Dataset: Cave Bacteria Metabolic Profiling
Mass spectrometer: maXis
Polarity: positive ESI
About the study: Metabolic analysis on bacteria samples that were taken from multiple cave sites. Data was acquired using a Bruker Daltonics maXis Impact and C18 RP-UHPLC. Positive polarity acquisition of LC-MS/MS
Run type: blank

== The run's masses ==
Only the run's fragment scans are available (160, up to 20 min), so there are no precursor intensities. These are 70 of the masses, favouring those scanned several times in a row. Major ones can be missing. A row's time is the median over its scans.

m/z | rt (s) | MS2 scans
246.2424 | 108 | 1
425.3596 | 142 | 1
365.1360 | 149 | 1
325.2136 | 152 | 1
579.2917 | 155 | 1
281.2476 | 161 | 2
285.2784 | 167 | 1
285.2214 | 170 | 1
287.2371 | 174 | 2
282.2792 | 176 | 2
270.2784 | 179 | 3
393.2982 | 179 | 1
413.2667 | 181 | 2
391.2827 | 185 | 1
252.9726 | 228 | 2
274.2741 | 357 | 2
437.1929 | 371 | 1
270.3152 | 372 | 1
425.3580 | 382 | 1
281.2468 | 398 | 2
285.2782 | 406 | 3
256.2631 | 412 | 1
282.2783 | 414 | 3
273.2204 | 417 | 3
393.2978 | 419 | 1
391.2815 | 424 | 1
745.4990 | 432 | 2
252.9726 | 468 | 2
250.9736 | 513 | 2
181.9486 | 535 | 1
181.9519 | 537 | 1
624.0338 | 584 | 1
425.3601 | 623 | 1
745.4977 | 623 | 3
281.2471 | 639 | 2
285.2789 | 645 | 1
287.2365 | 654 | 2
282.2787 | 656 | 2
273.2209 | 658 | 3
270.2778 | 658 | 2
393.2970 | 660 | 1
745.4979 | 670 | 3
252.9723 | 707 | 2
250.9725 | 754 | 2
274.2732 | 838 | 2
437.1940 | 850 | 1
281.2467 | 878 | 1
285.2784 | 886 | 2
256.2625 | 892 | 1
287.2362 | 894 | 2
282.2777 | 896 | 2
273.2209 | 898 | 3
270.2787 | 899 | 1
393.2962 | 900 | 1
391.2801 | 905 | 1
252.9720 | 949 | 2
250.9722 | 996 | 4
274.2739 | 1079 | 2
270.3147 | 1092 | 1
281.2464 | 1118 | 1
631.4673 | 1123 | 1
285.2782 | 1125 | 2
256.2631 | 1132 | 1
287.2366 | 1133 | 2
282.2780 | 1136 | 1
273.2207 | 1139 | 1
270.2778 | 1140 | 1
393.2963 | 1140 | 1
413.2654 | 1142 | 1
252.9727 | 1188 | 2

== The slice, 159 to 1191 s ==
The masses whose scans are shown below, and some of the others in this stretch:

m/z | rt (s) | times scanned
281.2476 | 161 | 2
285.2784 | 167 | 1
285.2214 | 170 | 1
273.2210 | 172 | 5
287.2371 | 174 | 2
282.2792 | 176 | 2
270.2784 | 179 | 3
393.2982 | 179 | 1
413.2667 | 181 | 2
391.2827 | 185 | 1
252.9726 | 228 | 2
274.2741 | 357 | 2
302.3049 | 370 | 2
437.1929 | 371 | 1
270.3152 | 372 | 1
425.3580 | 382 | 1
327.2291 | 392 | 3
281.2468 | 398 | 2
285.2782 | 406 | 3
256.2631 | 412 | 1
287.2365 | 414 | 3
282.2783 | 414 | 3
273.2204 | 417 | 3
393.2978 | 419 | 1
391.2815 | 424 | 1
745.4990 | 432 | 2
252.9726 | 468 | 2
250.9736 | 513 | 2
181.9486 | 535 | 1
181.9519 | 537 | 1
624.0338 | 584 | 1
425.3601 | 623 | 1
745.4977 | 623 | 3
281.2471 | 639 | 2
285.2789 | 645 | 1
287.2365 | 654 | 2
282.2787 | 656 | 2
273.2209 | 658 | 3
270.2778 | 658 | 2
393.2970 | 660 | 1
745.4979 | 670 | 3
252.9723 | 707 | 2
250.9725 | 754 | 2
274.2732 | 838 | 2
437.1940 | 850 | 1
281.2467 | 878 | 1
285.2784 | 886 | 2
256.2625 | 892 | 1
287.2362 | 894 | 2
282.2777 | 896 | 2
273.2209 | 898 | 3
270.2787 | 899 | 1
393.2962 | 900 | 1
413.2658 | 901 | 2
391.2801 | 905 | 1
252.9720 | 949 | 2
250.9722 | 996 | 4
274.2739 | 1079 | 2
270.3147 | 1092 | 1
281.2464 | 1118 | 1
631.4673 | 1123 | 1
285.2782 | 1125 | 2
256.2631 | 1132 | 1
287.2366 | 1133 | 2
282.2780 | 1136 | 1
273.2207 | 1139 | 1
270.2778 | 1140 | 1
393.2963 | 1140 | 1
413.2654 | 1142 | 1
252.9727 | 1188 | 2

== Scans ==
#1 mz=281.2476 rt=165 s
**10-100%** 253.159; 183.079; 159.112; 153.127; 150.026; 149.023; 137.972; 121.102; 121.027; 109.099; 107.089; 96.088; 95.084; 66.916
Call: Unassigned.

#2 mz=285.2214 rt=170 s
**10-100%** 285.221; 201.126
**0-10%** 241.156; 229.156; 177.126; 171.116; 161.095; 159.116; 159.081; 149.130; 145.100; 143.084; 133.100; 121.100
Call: Tentative composition C20H29O+. Confidence 0.85.
Annotated peaks: 121.100: C9H13+; 133.100: C10H13+; 143.084: C11H11+; 145.100: C11H13+; 159.081: C11H11O+; 159.116: C12H15+; 161.095: C11H13O+; 171.116: C13H15+; 177.126: C12H17O+; 201.126: C14H17O+ (C6H12 lost); 241.156: C17H21O+ (C3H8 lost); 285.221: C20H29O+ (precursor)

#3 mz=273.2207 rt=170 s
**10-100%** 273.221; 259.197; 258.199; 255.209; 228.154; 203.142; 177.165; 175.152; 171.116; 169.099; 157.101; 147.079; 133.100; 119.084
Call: Ion C19H29O+, likely [M+H]+ of C19H28O; structure open. Confidence 0.83.
Annotated peaks: 119.084: C9H11+; 133.100: C10H13+; 147.079: C10H11O+; 157.101: C12H13+; 171.116: C13H15+; 177.165: C13H21+ (C6H8O lost); 203.142: C14H19O+ (C5H10 lost); 255.209: C19H27+ (H2O lost); 273.221: C19H29O+ (precursor)

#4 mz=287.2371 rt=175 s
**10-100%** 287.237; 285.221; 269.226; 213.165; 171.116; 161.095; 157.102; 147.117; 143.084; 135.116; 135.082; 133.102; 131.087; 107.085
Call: The ion is C20H31O+. Confidence 1.00.
Annotated peaks: 107.085: C8H11+; 131.087: C10H11+; 133.102: C10H13+; 135.082: C9H11O+; 135.116: C10H15+; 143.084: C11H11+; 147.117: C11H15+; 157.102: C12H13+; 161.095: C11H13O+; 171.116: C13H15+; 213.165: C16H21+ (C4H10O lost); 269.226: C20H29+ (H2O lost); 287.237: C20H31O+ (precursor)

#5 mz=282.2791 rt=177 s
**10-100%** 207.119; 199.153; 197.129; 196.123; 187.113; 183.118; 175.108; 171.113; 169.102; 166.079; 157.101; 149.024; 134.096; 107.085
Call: Tentative composition C18H36NO+. A better scan would help confirm this. Some main peaks are unassigned, so the spectrum may be mixed.

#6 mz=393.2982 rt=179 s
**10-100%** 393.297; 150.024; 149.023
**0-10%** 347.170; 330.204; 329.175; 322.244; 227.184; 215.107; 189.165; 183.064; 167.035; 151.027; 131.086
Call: Tentative composition C22H42NaO4+. A better scan would help confirm this.

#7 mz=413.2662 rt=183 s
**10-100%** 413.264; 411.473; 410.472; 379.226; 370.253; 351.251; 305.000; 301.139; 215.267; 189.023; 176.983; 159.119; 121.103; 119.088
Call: The ion is C24H38NaO4+. A better scan would help confirm this. Some main peaks are unassigned, so the spectrum may be mixed.

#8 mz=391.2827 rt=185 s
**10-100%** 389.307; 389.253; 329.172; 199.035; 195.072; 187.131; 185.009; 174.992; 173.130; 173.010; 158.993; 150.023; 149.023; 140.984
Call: Tentative composition C24H39O4+. A better scan would help confirm this. Some main peaks are unassigned, so the spectrum may be mixed.

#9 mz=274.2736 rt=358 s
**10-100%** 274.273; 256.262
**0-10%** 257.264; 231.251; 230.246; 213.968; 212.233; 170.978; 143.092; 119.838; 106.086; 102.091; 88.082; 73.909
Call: Ion C16H36NO2+, likely [M+H]+ of C16H35NO2; structure open. Confidence 0.77.
Annotated peaks: 102.091: C5H12NO+; 106.086: C4H12NO2+; 230.246: C14H32NO+ (C2H4O lost); 256.262: C16H34NO+ (H2O lost); 274.273: C16H36NO2+ (precursor)

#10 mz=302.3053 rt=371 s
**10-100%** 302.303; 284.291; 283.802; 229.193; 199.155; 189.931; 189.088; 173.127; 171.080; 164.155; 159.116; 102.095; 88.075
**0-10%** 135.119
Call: Tentative composition C18H40NO2+.

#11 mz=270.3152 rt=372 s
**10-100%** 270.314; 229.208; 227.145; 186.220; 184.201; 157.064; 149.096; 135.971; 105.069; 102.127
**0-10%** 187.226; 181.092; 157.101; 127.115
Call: Tentative composition C18H40N+.

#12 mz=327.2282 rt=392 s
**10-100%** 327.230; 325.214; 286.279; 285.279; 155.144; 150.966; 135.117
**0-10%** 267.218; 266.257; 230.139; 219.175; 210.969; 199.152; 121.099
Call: Tentative composition C20H32NaO2+. Another ion of the same compound would help confirm this.

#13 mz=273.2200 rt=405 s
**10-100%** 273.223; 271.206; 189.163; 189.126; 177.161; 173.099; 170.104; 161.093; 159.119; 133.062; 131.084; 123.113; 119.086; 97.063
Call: Tentative composition C19H29O+. Some main peaks are unassigned, so the spectrum may be mixed.

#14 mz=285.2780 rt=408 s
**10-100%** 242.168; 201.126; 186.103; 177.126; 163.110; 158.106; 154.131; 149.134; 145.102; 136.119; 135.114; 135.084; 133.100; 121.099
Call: Tentative composition C18H37O2+. A better scan would help confirm this.

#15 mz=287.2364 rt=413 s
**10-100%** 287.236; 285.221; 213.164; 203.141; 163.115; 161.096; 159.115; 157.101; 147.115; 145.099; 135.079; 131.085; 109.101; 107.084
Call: The ion is C20H31O+. Confidence 1.00.
Annotated peaks: 107.084: C8H11+; 109.101: C8H13+; 131.085: C10H11+; 145.099: C11H13+; 157.101: C12H13+; 159.115: C12H15+; 161.096: C11H13O+; 213.164: C16H21+ (C4H10O lost); 287.236: C20H31O+ (precursor)

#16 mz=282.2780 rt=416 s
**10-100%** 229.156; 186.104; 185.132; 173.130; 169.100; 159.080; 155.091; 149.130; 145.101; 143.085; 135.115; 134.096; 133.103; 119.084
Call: Tentative composition C18H36NO+. A better scan would help confirm this. Some main peaks are unassigned, so the spectrum may be mixed.

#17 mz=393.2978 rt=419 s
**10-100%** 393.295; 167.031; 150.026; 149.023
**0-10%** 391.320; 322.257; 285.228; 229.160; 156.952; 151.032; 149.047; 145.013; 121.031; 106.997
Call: Tentative composition C22H42NaO4+. A better scan would help confirm this.

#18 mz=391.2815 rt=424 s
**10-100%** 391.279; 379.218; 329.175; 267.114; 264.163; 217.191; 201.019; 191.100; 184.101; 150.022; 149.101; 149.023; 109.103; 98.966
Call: Tentative composition C24H39O4+. A better scan would help confirm this. Some main peaks are unassigned, so the spectrum may be mixed.

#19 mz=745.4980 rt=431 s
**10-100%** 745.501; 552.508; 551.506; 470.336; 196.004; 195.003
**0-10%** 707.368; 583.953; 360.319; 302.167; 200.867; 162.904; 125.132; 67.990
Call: Ion C38H75NaO10P+, likely [M+Na]+ of C38H75O10P; structure open. Confidence 0.74.
Annotated peaks: 125.132: C9H17+; 745.501: C38H75NaO10P+ (precursor)

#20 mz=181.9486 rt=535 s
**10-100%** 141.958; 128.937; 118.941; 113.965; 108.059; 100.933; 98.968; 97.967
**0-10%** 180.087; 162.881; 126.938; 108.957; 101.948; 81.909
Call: Likely inorganic or metal-containing ion. A better scan would help confirm this. Confidence 0.78.

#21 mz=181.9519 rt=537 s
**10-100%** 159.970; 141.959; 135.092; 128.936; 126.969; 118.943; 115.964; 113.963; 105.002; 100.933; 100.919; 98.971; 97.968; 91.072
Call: Likely inorganic or metal-containing ion. Confidence 0.80.

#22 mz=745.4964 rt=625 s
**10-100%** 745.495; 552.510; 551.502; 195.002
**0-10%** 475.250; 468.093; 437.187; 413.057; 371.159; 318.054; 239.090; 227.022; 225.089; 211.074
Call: Ion C38H75NaO10P+, likely [M+Na]+ of C38H75O10P; structure open. Confidence 0.70. Class: Glycerophospholipids.
Annotated peaks: 195.002: C3H9NaO6P+; 437.187: C17H35NaO9P+; 745.495: C38H75NaO10P+ (precursor)

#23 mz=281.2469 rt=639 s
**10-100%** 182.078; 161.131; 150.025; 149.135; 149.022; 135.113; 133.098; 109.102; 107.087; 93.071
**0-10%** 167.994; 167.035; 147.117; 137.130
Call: By mass alone: 107.087 C8H11+, 93.071 C7H9+.

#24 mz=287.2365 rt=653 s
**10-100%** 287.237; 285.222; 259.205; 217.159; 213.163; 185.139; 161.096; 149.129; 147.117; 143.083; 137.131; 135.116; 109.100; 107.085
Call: The ion is C20H31O+. Confidence 1.00.
Annotated peaks: 107.085: C8H11+; 109.100: C8H13+; 135.116: C10H15+; 137.131: C10H17+; 147.117: C11H15+; 161.096: C11H13O+; 213.163: C16H21+ (C4H10O lost); 217.159: C15H21O+ (C5H10 lost); 259.205: C18H27O+ (C2H4 lost); 287.237: C20H31O+ (precursor)

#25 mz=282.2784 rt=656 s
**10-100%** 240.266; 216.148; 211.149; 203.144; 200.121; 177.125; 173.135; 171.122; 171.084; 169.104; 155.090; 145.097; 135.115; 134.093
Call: Tentative composition C18H36NO+. A better scan would help confirm this. Some main peaks are unassigned, so the spectrum may be mixed.

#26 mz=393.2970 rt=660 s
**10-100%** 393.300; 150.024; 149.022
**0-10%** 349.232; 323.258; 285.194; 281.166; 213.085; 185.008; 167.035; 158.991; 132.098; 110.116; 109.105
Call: Tentative composition C22H42NaO4+. A better scan would help confirm this.

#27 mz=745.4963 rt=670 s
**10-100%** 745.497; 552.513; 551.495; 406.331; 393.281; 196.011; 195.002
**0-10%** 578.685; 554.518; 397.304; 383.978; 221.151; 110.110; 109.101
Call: Tentative composition C38H75NaO10P+. Confidence 0.57. Class: Glycerophospholipids.
Annotated peaks: 195.002: C3H9NaO6P+; 745.497: C38H75NaO10P+ (precursor)

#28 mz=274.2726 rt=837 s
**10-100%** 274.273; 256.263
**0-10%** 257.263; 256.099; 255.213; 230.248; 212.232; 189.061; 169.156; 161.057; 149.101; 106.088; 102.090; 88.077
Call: Tentative composition C16H36NO2+. Confidence 0.85.
Ranked candidates: Palmitic acid, CCCCCCCCCCCCCCCC(=O)O as [M+NH4]+ 0.19; Lauryldiethanolamine, CCCCCCCCCCCCN(CCO)CCO as [M+H]+ 0.08; not listed 0.73
Annotated peaks: 88.077: C4H10NO+; 102.090: C5H12NO+; 106.088: C4H12NO2+; 230.248: C14H32NO+ (C2H4O lost); 256.263: C16H34NO+ (H2O lost); 274.273: C16H36NO2+ (precursor)

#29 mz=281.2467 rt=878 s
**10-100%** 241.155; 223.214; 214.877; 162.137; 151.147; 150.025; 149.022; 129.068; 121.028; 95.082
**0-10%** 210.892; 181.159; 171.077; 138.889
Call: Unassigned.

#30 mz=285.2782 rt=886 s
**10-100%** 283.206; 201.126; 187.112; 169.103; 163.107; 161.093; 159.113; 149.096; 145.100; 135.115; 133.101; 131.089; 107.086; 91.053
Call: Tentative composition C18H37O2+. A better scan would help confirm this. Some main peaks are unassigned, so the spectrum may be mixed.

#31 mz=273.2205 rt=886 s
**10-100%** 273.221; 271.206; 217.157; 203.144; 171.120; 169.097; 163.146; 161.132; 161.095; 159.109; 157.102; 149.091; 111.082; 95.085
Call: Tentative composition C19H29O+.

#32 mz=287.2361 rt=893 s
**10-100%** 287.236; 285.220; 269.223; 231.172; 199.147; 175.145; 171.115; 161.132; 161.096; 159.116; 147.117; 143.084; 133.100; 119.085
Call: The ion is C20H31O+. Confidence 1.00.
Annotated peaks: 119.085: C9H11+; 133.100: C10H13+; 143.084: C11H11+; 147.117: C11H15+; 159.116: C12H15+; 161.096: C11H13O+; 161.132: C12H17+; 171.115: C13H15+; 199.147: C15H19+ (C5H12O lost); 231.172: C16H23O+ (C4H8 lost); 287.236: C20H31O+ (precursor)

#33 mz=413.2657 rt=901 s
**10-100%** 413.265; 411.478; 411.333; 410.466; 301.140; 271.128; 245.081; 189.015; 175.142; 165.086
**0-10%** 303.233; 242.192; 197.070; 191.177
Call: Tentative composition C24H38NaO4+.

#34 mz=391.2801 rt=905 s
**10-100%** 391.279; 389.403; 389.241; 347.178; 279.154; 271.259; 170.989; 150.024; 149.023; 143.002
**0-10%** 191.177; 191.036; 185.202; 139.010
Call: Tentative composition C24H39O4+. A better scan would help confirm this.

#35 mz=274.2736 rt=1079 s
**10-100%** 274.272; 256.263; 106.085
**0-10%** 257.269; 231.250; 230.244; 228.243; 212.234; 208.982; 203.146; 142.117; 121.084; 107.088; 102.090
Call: Tentative composition C16H36NO2+.

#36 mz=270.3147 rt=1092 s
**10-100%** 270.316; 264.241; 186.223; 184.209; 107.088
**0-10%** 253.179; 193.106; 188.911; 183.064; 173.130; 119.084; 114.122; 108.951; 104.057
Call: Tentative composition C18H40N+.

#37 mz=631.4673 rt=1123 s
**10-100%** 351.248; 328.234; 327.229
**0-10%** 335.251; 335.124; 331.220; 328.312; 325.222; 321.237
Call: Ranked ion formulas (unconfirmed): C37H63N2O6+ 0.12.

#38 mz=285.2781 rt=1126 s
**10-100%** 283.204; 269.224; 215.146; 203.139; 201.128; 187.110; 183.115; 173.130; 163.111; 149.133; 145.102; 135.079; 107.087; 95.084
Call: Tentative composition C18H37O2+. A better scan would help confirm this. Some main peaks are unassigned, so the spectrum may be mixed.

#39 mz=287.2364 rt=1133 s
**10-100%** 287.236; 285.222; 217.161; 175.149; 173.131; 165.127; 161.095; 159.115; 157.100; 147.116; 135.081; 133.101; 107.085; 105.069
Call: The ion is C20H31O+. Confidence 1.00.
Annotated peaks: 105.069: C8H9+; 107.085: C8H11+; 133.101: C10H13+; 135.081: C9H11O+; 147.116: C11H15+; 157.100: C12H13+; 161.095: C11H13O+; 165.127: C11H17O+; 173.131: C13H17+; 175.149: C13H19+; 217.161: C15H21O+ (C5H10 lost); 287.236: C20H31O+ (precursor)

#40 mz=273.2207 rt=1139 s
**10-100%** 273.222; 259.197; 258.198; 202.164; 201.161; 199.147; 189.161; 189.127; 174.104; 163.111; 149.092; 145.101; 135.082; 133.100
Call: Tentative composition C19H29O+. Confidence 0.54.
Annotated peaks: 133.100: C10H13+; 135.082: C9H11O+; 145.101: C11H13+; 163.111: C11H15O+; 189.127: C13H17O+ (C6H12 lost); 199.147: C15H19+ (C4H10O lost); 273.222: C19H29O+ (precursor)

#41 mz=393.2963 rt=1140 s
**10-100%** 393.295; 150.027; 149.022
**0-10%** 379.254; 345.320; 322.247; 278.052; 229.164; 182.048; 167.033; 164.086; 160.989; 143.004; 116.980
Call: Ion C22H42NaO4+, likely [M+Na]+ of C22H42O4; structure open. A better scan would help confirm this. Confidence 0.74.
Ranked candidates for C22H42O4 [M+Na]+: Dioctyl adipate, CCCCCCCCOC(=O)CCCCC(=O)OCCCCCCCC 0.16; not listed 0.84

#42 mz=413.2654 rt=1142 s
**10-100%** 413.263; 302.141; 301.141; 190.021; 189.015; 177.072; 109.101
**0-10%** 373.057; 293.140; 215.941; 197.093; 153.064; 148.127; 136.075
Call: Tentative composition C24H38NaO4+.

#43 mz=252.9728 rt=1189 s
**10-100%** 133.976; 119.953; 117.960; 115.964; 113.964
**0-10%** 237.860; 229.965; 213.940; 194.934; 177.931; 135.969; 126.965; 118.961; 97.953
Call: Likely inorganic or metal-containing ion. Confidence 0.80.

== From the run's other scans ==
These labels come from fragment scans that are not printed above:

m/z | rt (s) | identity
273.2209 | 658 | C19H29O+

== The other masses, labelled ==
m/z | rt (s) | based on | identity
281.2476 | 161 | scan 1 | unknown
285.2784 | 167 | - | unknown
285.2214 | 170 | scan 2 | tentatively C20H29O+
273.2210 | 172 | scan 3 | probably C19H28O [M+H]+
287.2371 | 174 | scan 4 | C20H31O+
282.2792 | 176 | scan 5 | tentatively C18H36NO+ (the spectrum may be mixed)
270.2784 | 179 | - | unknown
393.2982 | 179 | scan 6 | tentatively C22H42NaO4+
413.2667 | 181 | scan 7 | probably C24H38NaO4+ (the spectrum may be mixed)
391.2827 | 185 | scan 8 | tentatively C24H39O4+ (the spectrum may be mixed)
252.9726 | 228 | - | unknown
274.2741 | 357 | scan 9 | probably C16H35NO2 [M+H]+
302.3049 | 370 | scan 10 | tentatively C18H40NO2+
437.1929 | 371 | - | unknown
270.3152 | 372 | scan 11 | tentatively C18H40N+
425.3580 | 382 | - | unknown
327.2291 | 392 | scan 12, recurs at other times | tentatively C20H32NaO2+ (perhaps background, or a peak's tail)
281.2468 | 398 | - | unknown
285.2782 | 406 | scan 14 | tentatively C18H37O2+
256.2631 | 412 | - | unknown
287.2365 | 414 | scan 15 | C20H31O+
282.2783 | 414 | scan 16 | tentatively C18H36NO+ (the spectrum may be mixed)
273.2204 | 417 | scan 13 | tentatively C19H29O+ (the spectrum may be mixed)
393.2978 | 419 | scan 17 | tentatively C22H42NaO4+
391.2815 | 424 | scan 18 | tentatively C24H39O4+ (the spectrum may be mixed)
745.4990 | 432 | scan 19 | probably C38H75O10P [M+Na]+
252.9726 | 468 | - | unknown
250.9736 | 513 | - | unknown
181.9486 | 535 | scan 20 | probably an inorganic or metal-containing ion
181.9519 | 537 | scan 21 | probably an inorganic or metal-containing ion
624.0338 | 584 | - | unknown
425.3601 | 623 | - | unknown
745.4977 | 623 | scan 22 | probably C38H75O10P [M+Na]+
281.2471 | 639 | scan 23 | unknown
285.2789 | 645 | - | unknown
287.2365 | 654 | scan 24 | C20H31O+
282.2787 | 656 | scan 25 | tentatively C18H36NO+ (the spectrum may be mixed)
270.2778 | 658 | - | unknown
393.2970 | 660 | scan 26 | tentatively C22H42NaO4+
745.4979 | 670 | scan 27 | tentatively C38H75NaO10P+
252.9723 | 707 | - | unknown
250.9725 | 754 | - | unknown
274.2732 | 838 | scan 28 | tentatively C16H36NO2+
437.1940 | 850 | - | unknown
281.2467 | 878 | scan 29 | unknown
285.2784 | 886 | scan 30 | tentatively C18H37O2+ (the spectrum may be mixed)
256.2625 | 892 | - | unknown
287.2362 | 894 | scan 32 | C20H31O+
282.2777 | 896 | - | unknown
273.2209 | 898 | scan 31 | tentatively C19H29O+
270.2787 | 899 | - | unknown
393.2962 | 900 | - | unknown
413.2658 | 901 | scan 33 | tentatively C24H38NaO4+
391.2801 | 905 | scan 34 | tentatively C24H39O4+
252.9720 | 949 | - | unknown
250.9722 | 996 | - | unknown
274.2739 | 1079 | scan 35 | tentatively C16H36NO2+
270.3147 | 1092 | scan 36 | tentatively C18H40N+
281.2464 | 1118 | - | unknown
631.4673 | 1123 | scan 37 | unknown
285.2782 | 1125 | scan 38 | tentatively C18H37O2+ (the spectrum may be mixed)
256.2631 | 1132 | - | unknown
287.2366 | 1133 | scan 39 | C20H31O+
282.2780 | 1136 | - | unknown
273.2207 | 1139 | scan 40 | tentatively C19H29O+
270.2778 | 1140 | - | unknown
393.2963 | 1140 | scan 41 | probably C22H42O4 [M+Na]+
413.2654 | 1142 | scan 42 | tentatively C24H38NaO4+
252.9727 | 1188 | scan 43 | probably an inorganic or metal-containing ion